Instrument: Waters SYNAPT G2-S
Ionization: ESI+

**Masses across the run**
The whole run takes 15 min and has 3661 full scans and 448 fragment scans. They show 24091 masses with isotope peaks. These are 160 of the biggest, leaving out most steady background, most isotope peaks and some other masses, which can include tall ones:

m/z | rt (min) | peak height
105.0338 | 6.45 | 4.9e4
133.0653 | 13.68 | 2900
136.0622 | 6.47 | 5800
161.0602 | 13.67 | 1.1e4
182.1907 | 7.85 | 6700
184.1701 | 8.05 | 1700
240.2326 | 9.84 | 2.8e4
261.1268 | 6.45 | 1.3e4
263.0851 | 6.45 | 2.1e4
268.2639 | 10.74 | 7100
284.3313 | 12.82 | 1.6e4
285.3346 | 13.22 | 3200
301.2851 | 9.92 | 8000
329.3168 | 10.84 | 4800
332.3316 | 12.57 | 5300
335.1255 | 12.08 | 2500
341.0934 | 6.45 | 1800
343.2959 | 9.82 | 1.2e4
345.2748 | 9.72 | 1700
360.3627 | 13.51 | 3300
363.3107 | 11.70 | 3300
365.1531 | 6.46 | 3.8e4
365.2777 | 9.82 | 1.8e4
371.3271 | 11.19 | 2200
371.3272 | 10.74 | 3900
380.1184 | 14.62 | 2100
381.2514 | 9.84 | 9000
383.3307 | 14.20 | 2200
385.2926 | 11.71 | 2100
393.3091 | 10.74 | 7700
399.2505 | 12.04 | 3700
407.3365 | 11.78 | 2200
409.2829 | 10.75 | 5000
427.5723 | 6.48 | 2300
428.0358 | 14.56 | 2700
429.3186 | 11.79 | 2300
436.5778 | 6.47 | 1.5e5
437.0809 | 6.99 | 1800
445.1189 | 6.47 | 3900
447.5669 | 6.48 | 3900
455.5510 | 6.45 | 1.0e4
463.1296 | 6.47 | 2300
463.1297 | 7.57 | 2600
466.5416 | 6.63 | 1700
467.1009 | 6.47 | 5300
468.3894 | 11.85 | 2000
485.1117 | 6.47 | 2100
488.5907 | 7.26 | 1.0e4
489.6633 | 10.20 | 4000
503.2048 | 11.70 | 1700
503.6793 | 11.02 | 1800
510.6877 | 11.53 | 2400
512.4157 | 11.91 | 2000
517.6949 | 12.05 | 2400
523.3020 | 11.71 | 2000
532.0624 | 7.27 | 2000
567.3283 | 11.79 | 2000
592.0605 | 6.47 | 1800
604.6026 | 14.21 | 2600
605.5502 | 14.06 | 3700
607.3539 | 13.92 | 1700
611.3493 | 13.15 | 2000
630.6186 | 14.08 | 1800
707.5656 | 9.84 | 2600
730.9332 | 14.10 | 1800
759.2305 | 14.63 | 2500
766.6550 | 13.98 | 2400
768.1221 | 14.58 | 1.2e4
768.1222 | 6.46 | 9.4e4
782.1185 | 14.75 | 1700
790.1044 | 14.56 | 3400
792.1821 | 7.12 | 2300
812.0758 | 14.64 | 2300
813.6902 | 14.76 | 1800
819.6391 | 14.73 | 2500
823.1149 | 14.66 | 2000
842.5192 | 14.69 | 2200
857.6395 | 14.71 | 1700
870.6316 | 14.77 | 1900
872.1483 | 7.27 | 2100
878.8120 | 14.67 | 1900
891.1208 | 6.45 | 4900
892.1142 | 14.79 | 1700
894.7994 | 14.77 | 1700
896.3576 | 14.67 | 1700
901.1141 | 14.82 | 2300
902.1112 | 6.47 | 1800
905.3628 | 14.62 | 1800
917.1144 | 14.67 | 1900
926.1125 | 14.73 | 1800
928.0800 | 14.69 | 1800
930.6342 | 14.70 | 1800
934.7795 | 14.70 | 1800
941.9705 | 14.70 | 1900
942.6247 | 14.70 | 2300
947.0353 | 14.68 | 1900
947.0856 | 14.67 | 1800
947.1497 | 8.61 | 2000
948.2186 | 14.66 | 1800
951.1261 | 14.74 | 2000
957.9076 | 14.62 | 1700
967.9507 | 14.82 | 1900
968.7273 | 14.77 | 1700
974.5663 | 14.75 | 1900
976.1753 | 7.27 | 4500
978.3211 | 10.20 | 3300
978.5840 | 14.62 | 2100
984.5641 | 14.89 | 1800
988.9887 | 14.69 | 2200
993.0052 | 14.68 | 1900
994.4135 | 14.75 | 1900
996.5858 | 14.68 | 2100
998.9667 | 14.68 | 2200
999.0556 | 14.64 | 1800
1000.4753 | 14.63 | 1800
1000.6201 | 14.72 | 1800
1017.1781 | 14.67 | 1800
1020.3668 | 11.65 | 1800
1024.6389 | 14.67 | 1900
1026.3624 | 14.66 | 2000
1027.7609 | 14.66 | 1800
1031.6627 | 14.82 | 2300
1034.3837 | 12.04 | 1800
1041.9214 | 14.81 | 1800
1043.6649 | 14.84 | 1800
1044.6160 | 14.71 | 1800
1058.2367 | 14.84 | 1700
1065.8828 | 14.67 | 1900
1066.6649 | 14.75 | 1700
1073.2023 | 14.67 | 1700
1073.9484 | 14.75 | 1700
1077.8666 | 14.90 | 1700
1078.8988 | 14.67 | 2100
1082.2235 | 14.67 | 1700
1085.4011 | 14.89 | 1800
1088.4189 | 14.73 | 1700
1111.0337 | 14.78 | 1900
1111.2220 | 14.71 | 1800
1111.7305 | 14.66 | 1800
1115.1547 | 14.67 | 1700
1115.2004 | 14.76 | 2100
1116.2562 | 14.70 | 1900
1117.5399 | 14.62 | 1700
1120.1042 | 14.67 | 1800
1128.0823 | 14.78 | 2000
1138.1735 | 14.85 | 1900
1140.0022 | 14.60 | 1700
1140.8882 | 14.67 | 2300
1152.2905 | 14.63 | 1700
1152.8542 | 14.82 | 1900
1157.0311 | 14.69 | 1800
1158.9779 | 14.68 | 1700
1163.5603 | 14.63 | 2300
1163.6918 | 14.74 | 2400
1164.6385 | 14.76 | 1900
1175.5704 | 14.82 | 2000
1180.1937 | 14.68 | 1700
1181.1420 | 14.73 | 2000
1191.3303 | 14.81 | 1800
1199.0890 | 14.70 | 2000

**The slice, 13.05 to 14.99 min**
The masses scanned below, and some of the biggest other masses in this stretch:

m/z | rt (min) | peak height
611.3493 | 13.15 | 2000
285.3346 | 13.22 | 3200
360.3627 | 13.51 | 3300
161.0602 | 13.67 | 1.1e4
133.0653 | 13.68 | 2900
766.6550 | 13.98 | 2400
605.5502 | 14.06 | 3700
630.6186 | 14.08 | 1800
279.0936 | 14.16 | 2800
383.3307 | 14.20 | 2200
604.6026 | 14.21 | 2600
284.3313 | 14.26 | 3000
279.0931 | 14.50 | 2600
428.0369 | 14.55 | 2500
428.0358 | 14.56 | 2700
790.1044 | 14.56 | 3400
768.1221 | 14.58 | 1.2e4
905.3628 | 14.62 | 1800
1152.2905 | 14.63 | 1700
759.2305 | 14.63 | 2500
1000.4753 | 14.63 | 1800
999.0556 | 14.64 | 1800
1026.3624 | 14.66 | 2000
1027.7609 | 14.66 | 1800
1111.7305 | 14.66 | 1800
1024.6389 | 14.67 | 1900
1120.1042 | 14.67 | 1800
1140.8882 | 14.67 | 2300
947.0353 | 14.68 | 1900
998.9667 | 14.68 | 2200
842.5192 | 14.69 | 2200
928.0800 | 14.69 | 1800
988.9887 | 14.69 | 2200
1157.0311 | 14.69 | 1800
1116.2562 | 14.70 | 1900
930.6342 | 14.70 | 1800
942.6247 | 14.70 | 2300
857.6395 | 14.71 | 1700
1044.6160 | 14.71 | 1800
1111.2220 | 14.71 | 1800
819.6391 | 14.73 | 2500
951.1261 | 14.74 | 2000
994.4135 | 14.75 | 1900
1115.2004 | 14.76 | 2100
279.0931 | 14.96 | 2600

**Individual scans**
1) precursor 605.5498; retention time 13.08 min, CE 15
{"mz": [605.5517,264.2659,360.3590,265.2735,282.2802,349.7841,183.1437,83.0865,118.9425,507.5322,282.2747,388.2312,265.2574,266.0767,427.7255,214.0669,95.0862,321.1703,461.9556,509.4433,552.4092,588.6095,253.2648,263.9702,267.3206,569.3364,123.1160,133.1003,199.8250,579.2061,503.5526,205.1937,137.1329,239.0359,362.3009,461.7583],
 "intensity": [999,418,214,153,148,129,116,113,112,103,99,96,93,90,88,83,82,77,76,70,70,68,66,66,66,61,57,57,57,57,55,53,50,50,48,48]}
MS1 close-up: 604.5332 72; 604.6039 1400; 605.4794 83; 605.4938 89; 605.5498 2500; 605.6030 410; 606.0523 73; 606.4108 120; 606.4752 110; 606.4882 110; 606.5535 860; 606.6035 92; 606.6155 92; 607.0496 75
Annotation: Not annotated.

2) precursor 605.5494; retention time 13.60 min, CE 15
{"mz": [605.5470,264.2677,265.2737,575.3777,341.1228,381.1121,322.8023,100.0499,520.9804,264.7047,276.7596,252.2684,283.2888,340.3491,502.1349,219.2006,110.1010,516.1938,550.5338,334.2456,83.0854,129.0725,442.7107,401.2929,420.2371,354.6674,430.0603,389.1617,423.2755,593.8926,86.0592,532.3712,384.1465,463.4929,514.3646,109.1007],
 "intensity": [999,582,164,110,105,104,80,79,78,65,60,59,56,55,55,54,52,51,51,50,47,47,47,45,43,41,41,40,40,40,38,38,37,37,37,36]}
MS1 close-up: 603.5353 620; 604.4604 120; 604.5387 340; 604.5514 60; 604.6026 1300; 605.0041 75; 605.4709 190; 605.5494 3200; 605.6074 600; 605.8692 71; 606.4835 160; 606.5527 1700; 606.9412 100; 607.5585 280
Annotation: Not annotated.

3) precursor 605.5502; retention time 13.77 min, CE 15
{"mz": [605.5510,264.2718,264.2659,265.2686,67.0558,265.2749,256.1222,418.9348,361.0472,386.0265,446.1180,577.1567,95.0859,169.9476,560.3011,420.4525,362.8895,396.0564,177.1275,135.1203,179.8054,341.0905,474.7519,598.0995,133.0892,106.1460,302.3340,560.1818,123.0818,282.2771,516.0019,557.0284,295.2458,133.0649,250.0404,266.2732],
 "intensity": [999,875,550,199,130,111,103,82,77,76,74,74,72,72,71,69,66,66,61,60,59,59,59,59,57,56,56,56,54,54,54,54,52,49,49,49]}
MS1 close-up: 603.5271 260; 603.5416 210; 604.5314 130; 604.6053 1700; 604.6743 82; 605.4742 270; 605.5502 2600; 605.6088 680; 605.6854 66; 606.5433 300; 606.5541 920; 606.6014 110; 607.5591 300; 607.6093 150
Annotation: No confident match or formula.

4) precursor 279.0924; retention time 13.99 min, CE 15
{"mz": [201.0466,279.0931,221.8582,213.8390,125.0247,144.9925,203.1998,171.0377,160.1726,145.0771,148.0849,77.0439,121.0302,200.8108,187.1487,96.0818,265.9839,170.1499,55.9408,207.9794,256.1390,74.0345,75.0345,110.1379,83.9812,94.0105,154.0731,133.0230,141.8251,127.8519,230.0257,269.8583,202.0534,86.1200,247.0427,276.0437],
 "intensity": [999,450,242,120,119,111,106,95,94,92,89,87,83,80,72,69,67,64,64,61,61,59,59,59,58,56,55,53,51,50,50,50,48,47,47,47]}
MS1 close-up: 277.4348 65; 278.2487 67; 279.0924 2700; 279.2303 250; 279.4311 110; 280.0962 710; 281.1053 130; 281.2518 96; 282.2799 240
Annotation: [M+H]+ of C18H15OP; best candidate, uncertain: Triphenylphosphine oxide, O=P(c1ccccc1)(c1ccccc1)c1ccccc1. (p = 0.61).
Peaks:
279.0931: C18H16OP+ (precursor)
201.0466: C12H10OP+
Ranked candidates for C18H15OP [M+H]+:
0.61 Triphenylphosphine oxide, O=P(c1ccccc1)(c1ccccc1)c1ccccc1
0.03 4-diphenylphosphanylphenol, Oc1ccc(P(c2ccccc2)c2ccccc2)cc1
0.36 other

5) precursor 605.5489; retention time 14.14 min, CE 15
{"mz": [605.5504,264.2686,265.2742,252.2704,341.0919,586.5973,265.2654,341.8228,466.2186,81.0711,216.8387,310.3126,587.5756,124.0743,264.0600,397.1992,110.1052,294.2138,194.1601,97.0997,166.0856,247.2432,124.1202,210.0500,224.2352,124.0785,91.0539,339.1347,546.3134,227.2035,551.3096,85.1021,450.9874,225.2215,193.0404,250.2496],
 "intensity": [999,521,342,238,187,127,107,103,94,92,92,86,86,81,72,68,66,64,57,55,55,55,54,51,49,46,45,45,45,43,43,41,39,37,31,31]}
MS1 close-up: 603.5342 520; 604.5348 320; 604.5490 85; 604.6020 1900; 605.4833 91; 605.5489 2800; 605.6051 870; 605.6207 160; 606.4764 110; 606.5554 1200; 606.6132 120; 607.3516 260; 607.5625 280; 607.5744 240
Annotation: No confident match or formula.

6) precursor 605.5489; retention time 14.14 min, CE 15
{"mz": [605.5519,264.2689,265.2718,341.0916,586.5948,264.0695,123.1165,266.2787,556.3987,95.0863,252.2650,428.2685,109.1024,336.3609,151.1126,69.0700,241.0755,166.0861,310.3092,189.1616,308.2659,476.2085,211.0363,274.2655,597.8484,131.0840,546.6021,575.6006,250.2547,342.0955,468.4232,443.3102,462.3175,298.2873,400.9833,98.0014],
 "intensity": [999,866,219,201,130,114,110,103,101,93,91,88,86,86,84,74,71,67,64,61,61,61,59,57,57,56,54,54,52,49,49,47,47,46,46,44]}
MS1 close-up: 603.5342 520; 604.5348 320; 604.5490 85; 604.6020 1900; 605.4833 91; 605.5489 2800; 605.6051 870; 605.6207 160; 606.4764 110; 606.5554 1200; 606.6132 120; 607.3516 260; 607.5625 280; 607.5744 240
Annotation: Unassigned.

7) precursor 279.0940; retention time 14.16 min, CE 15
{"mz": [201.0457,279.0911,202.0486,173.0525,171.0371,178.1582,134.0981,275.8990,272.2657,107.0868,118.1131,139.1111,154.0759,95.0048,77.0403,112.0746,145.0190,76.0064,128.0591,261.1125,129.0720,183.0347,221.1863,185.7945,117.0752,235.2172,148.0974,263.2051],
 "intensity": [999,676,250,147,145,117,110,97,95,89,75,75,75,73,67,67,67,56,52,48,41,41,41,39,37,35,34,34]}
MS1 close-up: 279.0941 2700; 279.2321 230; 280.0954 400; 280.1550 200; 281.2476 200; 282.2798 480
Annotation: [M+H]+ of C18H15OP; best candidate, uncertain: Triphenylphosphine oxide, O=P(c1ccccc1)(c1ccccc1)c1ccccc1. (p = 0.67).
Peaks:
279.0911: C18H16OP+ (precursor)
201.0457: C12H10OP+
Ranked candidates for C18H15OP [M+H]+:
0.67 Triphenylphosphine oxide, O=P(c1ccccc1)(c1ccccc1)c1ccccc1
0.33 other

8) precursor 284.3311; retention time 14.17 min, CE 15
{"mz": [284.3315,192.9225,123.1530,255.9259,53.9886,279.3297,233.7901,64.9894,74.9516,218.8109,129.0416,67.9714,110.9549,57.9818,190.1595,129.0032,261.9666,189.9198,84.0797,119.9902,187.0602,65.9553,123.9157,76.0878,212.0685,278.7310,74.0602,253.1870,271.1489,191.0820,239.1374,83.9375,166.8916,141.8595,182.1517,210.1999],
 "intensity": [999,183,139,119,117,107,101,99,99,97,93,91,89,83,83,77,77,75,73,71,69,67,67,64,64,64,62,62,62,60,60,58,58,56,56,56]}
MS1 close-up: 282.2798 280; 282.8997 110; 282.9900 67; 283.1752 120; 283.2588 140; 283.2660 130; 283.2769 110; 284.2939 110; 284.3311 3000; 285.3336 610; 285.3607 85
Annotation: Not annotated.

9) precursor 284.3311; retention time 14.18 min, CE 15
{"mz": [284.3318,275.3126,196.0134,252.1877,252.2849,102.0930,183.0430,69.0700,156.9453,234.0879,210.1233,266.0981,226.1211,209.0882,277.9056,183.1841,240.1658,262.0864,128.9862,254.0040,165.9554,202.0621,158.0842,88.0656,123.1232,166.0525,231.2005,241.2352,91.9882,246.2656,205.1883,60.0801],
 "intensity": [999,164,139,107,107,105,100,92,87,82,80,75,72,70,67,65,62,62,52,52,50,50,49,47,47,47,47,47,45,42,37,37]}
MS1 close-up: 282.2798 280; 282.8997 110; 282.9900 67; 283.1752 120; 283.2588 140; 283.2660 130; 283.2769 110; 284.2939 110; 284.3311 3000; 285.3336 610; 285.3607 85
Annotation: Unknown.

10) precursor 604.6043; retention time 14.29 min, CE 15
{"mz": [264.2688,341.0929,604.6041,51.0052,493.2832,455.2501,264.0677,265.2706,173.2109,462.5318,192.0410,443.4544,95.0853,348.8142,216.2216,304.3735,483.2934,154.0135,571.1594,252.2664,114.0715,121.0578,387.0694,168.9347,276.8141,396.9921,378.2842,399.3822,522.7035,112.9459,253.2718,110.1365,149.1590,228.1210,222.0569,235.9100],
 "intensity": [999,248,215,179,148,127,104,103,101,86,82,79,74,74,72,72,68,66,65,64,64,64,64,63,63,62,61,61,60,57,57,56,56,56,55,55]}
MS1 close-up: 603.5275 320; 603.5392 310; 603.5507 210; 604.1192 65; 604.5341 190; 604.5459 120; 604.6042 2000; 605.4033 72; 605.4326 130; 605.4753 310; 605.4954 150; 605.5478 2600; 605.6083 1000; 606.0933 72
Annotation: ceramide; Cer 18:1;O2/22:0; C40H79NO3; [M+H-H2O]+. Double-bond positions are not determined.
Peaks:
604.6041: C40H78NO2+ (precursor)
443.4544: C32H59+
264.2688: C18H34N+
252.2664: C17H34N+
95.0853: C7H11+

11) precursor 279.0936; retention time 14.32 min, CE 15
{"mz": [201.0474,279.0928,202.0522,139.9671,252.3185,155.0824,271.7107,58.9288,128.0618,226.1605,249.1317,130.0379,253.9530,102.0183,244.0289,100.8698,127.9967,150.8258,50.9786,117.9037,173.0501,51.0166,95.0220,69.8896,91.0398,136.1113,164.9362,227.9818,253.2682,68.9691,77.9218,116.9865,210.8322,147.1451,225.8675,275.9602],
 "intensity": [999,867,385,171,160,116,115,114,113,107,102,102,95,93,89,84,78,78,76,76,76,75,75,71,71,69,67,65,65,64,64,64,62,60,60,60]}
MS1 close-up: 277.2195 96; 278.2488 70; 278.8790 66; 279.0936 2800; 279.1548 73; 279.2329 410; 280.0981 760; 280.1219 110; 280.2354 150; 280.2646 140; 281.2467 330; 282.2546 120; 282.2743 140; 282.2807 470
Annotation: [M+H]+ of C18H15OP; best candidate, uncertain: Triphenylphosphine oxide, O=P(c1ccccc1)(c1ccccc1)c1ccccc1. (p = 0.61). Likely class: Benzene and substituted derivatives.
Peaks:
279.0928: C18H16OP+ (precursor)
201.0474: C12H10OP+
Ranked candidates for C18H15OP [M+H]+:
0.61 Triphenylphosphine oxide, O=P(c1ccccc1)(c1ccccc1)c1ccccc1
0.04 2-diphenylphosphanylphenol, Oc1ccccc1P(c1ccccc1)c1ccccc1
0.03 4-diphenylphosphanylphenol, Oc1ccc(P(c2ccccc2)c2ccccc2)cc1
0.32 other

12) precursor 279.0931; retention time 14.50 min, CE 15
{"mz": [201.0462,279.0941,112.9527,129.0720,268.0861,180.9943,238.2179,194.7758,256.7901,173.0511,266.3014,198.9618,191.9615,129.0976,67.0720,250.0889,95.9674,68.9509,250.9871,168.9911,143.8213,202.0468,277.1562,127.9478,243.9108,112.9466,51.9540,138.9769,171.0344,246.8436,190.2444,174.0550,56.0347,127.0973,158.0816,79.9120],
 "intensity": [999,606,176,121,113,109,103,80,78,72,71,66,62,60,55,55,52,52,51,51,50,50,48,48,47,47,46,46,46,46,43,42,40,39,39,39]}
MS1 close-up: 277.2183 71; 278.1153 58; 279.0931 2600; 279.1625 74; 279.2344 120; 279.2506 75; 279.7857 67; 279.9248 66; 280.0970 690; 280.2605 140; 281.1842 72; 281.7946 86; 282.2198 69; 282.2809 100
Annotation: [M+H]+ of C18H15OP; best candidate, uncertain: Triphenylphosphine oxide, O=P(c1ccccc1)(c1ccccc1)c1ccccc1. (p = 0.61).
Peaks:
279.0941: C18H16OP+ (precursor)
201.0462: C12H10OP+
Ranked candidates for C18H15OP [M+H]+:
0.61 Triphenylphosphine oxide, O=P(c1ccccc1)(c1ccccc1)c1ccccc1
0.04 2-diphenylphosphanylphenol, Oc1ccccc1P(c1ccccc1)c1ccccc1
0.35 other

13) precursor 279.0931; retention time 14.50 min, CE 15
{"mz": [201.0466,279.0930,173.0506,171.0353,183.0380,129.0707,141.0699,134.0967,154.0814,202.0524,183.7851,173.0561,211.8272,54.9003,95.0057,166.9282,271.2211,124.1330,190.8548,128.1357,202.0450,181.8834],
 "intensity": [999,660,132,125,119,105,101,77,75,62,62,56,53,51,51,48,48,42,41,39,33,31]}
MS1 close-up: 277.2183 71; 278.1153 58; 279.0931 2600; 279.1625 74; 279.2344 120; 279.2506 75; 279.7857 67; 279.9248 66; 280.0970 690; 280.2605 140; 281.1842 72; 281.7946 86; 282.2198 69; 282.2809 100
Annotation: [M+H]+ of C18H15OP; best candidate, uncertain: Triphenylphosphine oxide, O=P(c1ccccc1)(c1ccccc1)c1ccccc1. This scan alone may not settle the call. (p = 0.57).
Peaks:
279.0930: C18H16OP+ (precursor)
201.0466: C12H10OP+
Ranked candidates for C18H15OP [M+H]+:
0.57 Triphenylphosphine oxide, O=P(c1ccccc1)(c1ccccc1)c1ccccc1
0.03 2-diphenylphosphanylphenol, Oc1ccccc1P(c1ccccc1)c1ccccc1
0.40 other

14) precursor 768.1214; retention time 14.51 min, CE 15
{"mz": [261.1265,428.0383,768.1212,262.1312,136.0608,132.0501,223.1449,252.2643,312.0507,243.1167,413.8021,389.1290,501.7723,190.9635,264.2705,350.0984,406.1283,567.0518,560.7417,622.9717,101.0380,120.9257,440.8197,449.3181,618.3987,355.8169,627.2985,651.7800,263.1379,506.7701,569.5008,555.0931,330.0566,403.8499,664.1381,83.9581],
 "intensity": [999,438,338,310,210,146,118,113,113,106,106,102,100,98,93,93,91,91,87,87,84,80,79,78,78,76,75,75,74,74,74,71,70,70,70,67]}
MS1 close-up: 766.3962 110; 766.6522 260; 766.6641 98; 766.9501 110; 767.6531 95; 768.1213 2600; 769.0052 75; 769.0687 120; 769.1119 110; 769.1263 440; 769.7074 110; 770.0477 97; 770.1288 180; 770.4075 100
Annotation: Likely Coenzyme a, CC(C)(COP(=O)(O)OP(=O)(O)OCC1OC(n2cnc3c(N)ncnc32)C(O)C1OP(=O)(O)O)C(O)C(=O)NCCC(=O)NCCS (C21H36N7O16P3S, [M+H]+). (p = 0.77).
Peaks:
768.1212: C21H37N7O16P3S+ (precursor)
622.9717: C13H18N6O15P3S+
440.8197: C4N2O15P3S+
Ranked candidates for C21H36N7O16P3S [M+H]+:
0.77 Coenzyme a, CC(C)(COP(=O)(O)OP(=O)(O)OCC1OC(n2cnc3c(N)ncnc32)C(O)C1OP(=O)(O)O)C(O)C(=O)NCCC(=O)NCCS
0.09 CC(C)(COP(=O)(O)OP(=O)(O)OCC1OC(n2cnc3c(N)ncnc32)C(OP(=O)(O)O)C1O)C(O)C(=O)NCCC(=O)NCCS
0.07 CC(C)(COP(=O)(OCC1OC(n2cnc3c(N)ncnc32)C(O)C1OP(=O)(O)O)OP(=O)(O)O)C(O)C(=O)NCCC(=O)NCCS
0.05 CC(C)(CC(O)C(=O)NCCC(=O)NCCS)OP(=O)(O)OP(=O)(O)OCC1OC(n2cnc3c(N)ncnc32)C(O)C1OP(=O)(O)O
0.02 other

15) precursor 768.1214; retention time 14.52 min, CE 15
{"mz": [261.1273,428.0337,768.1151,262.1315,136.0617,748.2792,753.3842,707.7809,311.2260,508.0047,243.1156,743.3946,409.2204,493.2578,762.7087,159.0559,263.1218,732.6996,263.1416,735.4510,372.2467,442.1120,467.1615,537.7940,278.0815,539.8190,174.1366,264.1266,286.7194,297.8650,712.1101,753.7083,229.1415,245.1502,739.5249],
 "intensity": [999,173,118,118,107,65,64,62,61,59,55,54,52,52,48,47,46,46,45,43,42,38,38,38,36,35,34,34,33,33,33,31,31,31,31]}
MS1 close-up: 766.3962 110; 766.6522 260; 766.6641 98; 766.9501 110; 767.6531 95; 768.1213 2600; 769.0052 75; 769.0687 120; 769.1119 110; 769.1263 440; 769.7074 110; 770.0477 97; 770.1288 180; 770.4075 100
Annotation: [M+H]+ of C21H36N7O16P3S; best candidate, uncertain: Coenzyme a, CC(C)(COP(=O)(O)OP(=O)(O)OCC1OC(n2cnc3c(N)ncnc32)C(O)C1OP(=O)(O)O)C(O)C(=O)NCCC(=O)NCCS. (p = 0.57). Likely class: Purine nucleotides.
Ranked candidates for C21H36N7O16P3S [M+H]+:
0.57 Coenzyme a, CC(C)(COP(=O)(O)OP(=O)(O)OCC1OC(n2cnc3c(N)ncnc32)C(O)C1OP(=O)(O)O)C(O)C(=O)NCCC(=O)NCCS
0.24 CC(C)(COP(=O)(O)OP(=O)(O)OCC1OC(n2cnc3c(N)ncnc32)C(OP(=O)(O)O)C1O)C(O)C(=O)NCCC(=O)NCCS
0.10 CC(C)(CC(O)C(=O)NCCC(=O)NCCS)OP(=O)(O)OP(=O)(O)OCC1OC(n2cnc3c(N)ncnc32)C(O)C1OP(=O)(O)O
0.04 CC(C)(COP(=O)(OCC1OC(n2cnc3c(N)ncnc32)C(O)C1OP(=O)(O)O)OP(=O)(O)O)C(O)C(=O)NCCC(=O)NCCS
0.05 other

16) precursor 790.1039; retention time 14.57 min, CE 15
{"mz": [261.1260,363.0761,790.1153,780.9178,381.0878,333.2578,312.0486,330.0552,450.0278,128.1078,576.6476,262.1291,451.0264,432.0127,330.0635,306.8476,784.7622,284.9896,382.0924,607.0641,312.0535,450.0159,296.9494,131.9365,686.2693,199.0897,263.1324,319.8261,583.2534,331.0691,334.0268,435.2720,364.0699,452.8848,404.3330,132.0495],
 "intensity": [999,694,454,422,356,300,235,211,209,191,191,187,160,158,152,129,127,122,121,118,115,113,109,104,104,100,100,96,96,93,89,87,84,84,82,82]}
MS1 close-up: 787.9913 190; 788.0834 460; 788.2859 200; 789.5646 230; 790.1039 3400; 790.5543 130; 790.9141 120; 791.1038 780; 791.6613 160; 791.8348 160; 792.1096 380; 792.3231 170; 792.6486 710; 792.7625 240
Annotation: Comes out with scan 14, and the two masses fit one molecule, C21H36N7O16P3S, as [M+H]+ there and [M+Na]+ here. [M+Na]+ of C21H36N7O16P3S; best candidate, uncertain: Coenzyme a, CC(C)(COP(=O)(O)OP(=O)(O)OCC1OC(n2cnc3c(N)ncnc32)C(O)C1OP(=O)(O)O)C(O)C(=O)NCCC(=O)NCCS. (p = 0.61).
Peaks:
128.1078: C7H14NO+
Ranked candidates for C21H36N7O16P3S [M+Na]+:
0.61 Coenzyme a, CC(C)(COP(=O)(O)OP(=O)(O)OCC1OC(n2cnc3c(N)ncnc32)C(O)C1OP(=O)(O)O)C(O)C(=O)NCCC(=O)NCCS
0.14 CC(C)(COP(=O)(O)OP(=O)(O)OCC1OC(n2cnc3c(N)ncnc32)C(OP(=O)(O)O)C1O)C(O)C(=O)NCCC(=O)NCCS
0.04 CC(C)(CC(O)C(=O)NCCC(=O)NCCS)OP(=O)(O)OP(=O)(O)OCC1OC(n2cnc3c(N)ncnc32)C(O)C1OP(=O)(O)O
0.21 other

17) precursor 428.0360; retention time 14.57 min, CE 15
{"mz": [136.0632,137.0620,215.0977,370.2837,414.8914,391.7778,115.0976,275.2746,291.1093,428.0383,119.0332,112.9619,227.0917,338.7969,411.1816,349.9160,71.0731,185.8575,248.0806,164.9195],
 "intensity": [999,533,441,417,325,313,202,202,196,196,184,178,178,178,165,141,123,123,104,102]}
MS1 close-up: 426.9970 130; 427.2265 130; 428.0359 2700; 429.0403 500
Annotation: Ion formula probably C10H16N5O10P2+. Much of the strong signal is not assigned to this ion.

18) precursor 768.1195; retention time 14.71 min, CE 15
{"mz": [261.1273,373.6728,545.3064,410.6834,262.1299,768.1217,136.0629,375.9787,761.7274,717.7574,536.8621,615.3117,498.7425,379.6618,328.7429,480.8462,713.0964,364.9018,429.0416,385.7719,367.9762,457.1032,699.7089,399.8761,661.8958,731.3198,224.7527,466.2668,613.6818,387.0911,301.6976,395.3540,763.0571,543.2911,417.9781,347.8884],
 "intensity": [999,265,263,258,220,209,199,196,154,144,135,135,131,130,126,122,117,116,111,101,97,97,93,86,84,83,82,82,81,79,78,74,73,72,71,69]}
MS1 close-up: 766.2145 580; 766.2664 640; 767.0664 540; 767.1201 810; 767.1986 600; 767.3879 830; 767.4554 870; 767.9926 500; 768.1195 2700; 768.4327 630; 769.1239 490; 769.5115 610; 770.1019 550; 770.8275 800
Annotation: [M+H]+ of C21H36N7O16P3S; best candidate, uncertain: Coenzyme a, CC(C)(COP(=O)(O)OP(=O)(O)OCC1OC(n2cnc3c(N)ncnc32)C(O)C1OP(=O)(O)O)C(O)C(=O)NCCC(=O)NCCS. (p = 0.57) The spectrum may be mixed.
Peaks:
768.1217: C21H37N7O16P3S+ (precursor)
713.0964: C20H36N4O16P3S+
Ranked candidates for C21H36N7O16P3S [M+H]+:
0.57 Coenzyme a, CC(C)(COP(=O)(O)OP(=O)(O)OCC1OC(n2cnc3c(N)ncnc32)C(O)C1OP(=O)(O)O)C(O)C(=O)NCCC(=O)NCCS
0.11 CC(C)(CC(O)C(=O)NCCC(=O)NCCS)OP(=O)(O)OP(=O)(O)OCC1OC(n2cnc3c(N)ncnc32)C(O)C1OP(=O)(O)O
0.05 CC(C)(COP(=O)(O)OP(=O)(O)OCC1OC(n2cnc3c(N)ncnc32)C(OP(=O)(O)O)C1O)C(O)C(=O)NCCC(=O)NCCS
0.27 other

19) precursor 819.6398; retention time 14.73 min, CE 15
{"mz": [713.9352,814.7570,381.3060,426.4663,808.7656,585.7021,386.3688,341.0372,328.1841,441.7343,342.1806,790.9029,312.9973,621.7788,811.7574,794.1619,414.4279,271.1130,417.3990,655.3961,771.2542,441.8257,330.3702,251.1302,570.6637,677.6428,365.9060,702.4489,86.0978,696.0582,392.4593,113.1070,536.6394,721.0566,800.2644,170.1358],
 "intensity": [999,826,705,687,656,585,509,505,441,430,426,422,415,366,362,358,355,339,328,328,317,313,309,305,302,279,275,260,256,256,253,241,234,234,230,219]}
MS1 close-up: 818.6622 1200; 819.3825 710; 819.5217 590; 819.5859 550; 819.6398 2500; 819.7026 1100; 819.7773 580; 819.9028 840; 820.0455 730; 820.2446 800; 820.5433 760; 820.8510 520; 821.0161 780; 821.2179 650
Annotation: Unknown. The spectrum may be mixed.

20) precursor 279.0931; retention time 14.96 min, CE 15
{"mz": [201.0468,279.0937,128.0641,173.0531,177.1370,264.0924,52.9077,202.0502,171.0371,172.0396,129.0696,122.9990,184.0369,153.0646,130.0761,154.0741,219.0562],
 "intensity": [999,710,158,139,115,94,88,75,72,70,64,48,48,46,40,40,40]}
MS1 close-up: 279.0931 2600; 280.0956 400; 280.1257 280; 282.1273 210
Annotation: Likely Triphenylphosphine oxide, O=P(c1ccccc1)(c1ccccc1)c1ccccc1 (C18H15OP, [M+H]+). (p = 0.84). Likely class: Benzene and substituted derivatives.
Peaks:
279.0937: C18H16OP+ (precursor)
201.0468: C12H10OP+ (piece *P(=O)(c1ccccc1)c1ccccc1)
122.9990: C6H4OP+
Ranked candidates for C18H15OP [M+H]+:
0.84 Triphenylphosphine oxide, O=P(c1ccccc1)(c1ccccc1)c1ccccc1
0.16 other

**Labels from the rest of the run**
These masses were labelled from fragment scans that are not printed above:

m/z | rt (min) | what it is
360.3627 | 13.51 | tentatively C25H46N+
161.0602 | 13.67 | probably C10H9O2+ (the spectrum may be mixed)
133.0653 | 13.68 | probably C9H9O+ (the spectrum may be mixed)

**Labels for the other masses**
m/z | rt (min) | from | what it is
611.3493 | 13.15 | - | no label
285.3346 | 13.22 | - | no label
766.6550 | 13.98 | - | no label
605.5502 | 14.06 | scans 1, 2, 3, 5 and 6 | no label
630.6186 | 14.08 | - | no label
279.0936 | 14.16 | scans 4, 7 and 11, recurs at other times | tentatively Triphenylphosphine oxide, C18H15OP [M+H]+, usually a lab contaminant (perhaps background, or a peak's tail)
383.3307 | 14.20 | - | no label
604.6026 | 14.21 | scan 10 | Cer 18:1;O2/22:0, C40H79NO3 [M+H-H2O]+
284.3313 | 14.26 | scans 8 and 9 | no label
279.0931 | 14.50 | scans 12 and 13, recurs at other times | tentatively Triphenylphosphine oxide, C18H15OP [M+H]+, usually a lab contaminant (perhaps background, or a peak's tail)
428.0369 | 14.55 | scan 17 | tentatively C10H16N5O10P2+ (the spectrum may be mixed)
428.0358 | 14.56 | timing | probably an in-source fragment of the molecule that gives 768.1221 (likely Coenzyme a)
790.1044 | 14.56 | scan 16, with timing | probably [M+Na]+ of the molecule that gives 768.1221 (likely Coenzyme a)
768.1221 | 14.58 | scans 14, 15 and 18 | likely Coenzyme a, C21H36N7O16P3S [M+H]+
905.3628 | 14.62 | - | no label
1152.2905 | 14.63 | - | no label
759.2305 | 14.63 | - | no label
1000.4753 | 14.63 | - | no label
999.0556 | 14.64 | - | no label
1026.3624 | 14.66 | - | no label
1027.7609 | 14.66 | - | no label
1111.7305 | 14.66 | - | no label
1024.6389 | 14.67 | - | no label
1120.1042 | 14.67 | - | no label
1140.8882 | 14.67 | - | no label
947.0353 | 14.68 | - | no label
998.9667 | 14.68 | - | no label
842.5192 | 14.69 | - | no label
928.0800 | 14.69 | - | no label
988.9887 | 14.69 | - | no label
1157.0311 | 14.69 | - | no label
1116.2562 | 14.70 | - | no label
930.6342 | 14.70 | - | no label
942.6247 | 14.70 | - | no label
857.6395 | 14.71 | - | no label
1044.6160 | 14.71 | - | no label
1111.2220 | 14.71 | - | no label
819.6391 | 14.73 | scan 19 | no label
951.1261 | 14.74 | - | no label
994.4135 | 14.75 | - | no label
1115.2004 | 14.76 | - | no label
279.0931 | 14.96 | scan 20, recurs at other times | likely Triphenylphosphine oxide, C18H15OP [M+H]+, usually a lab contaminant (perhaps background, or a peak's tail)

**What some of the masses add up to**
- At 14.58 min, 3 masses probably come from one molecule, likely Coenzyme a (C21H36N7O16P3S): 768.1221 [M+H]+, 790.1044 [M+Na]+ and 428.0358 fragment.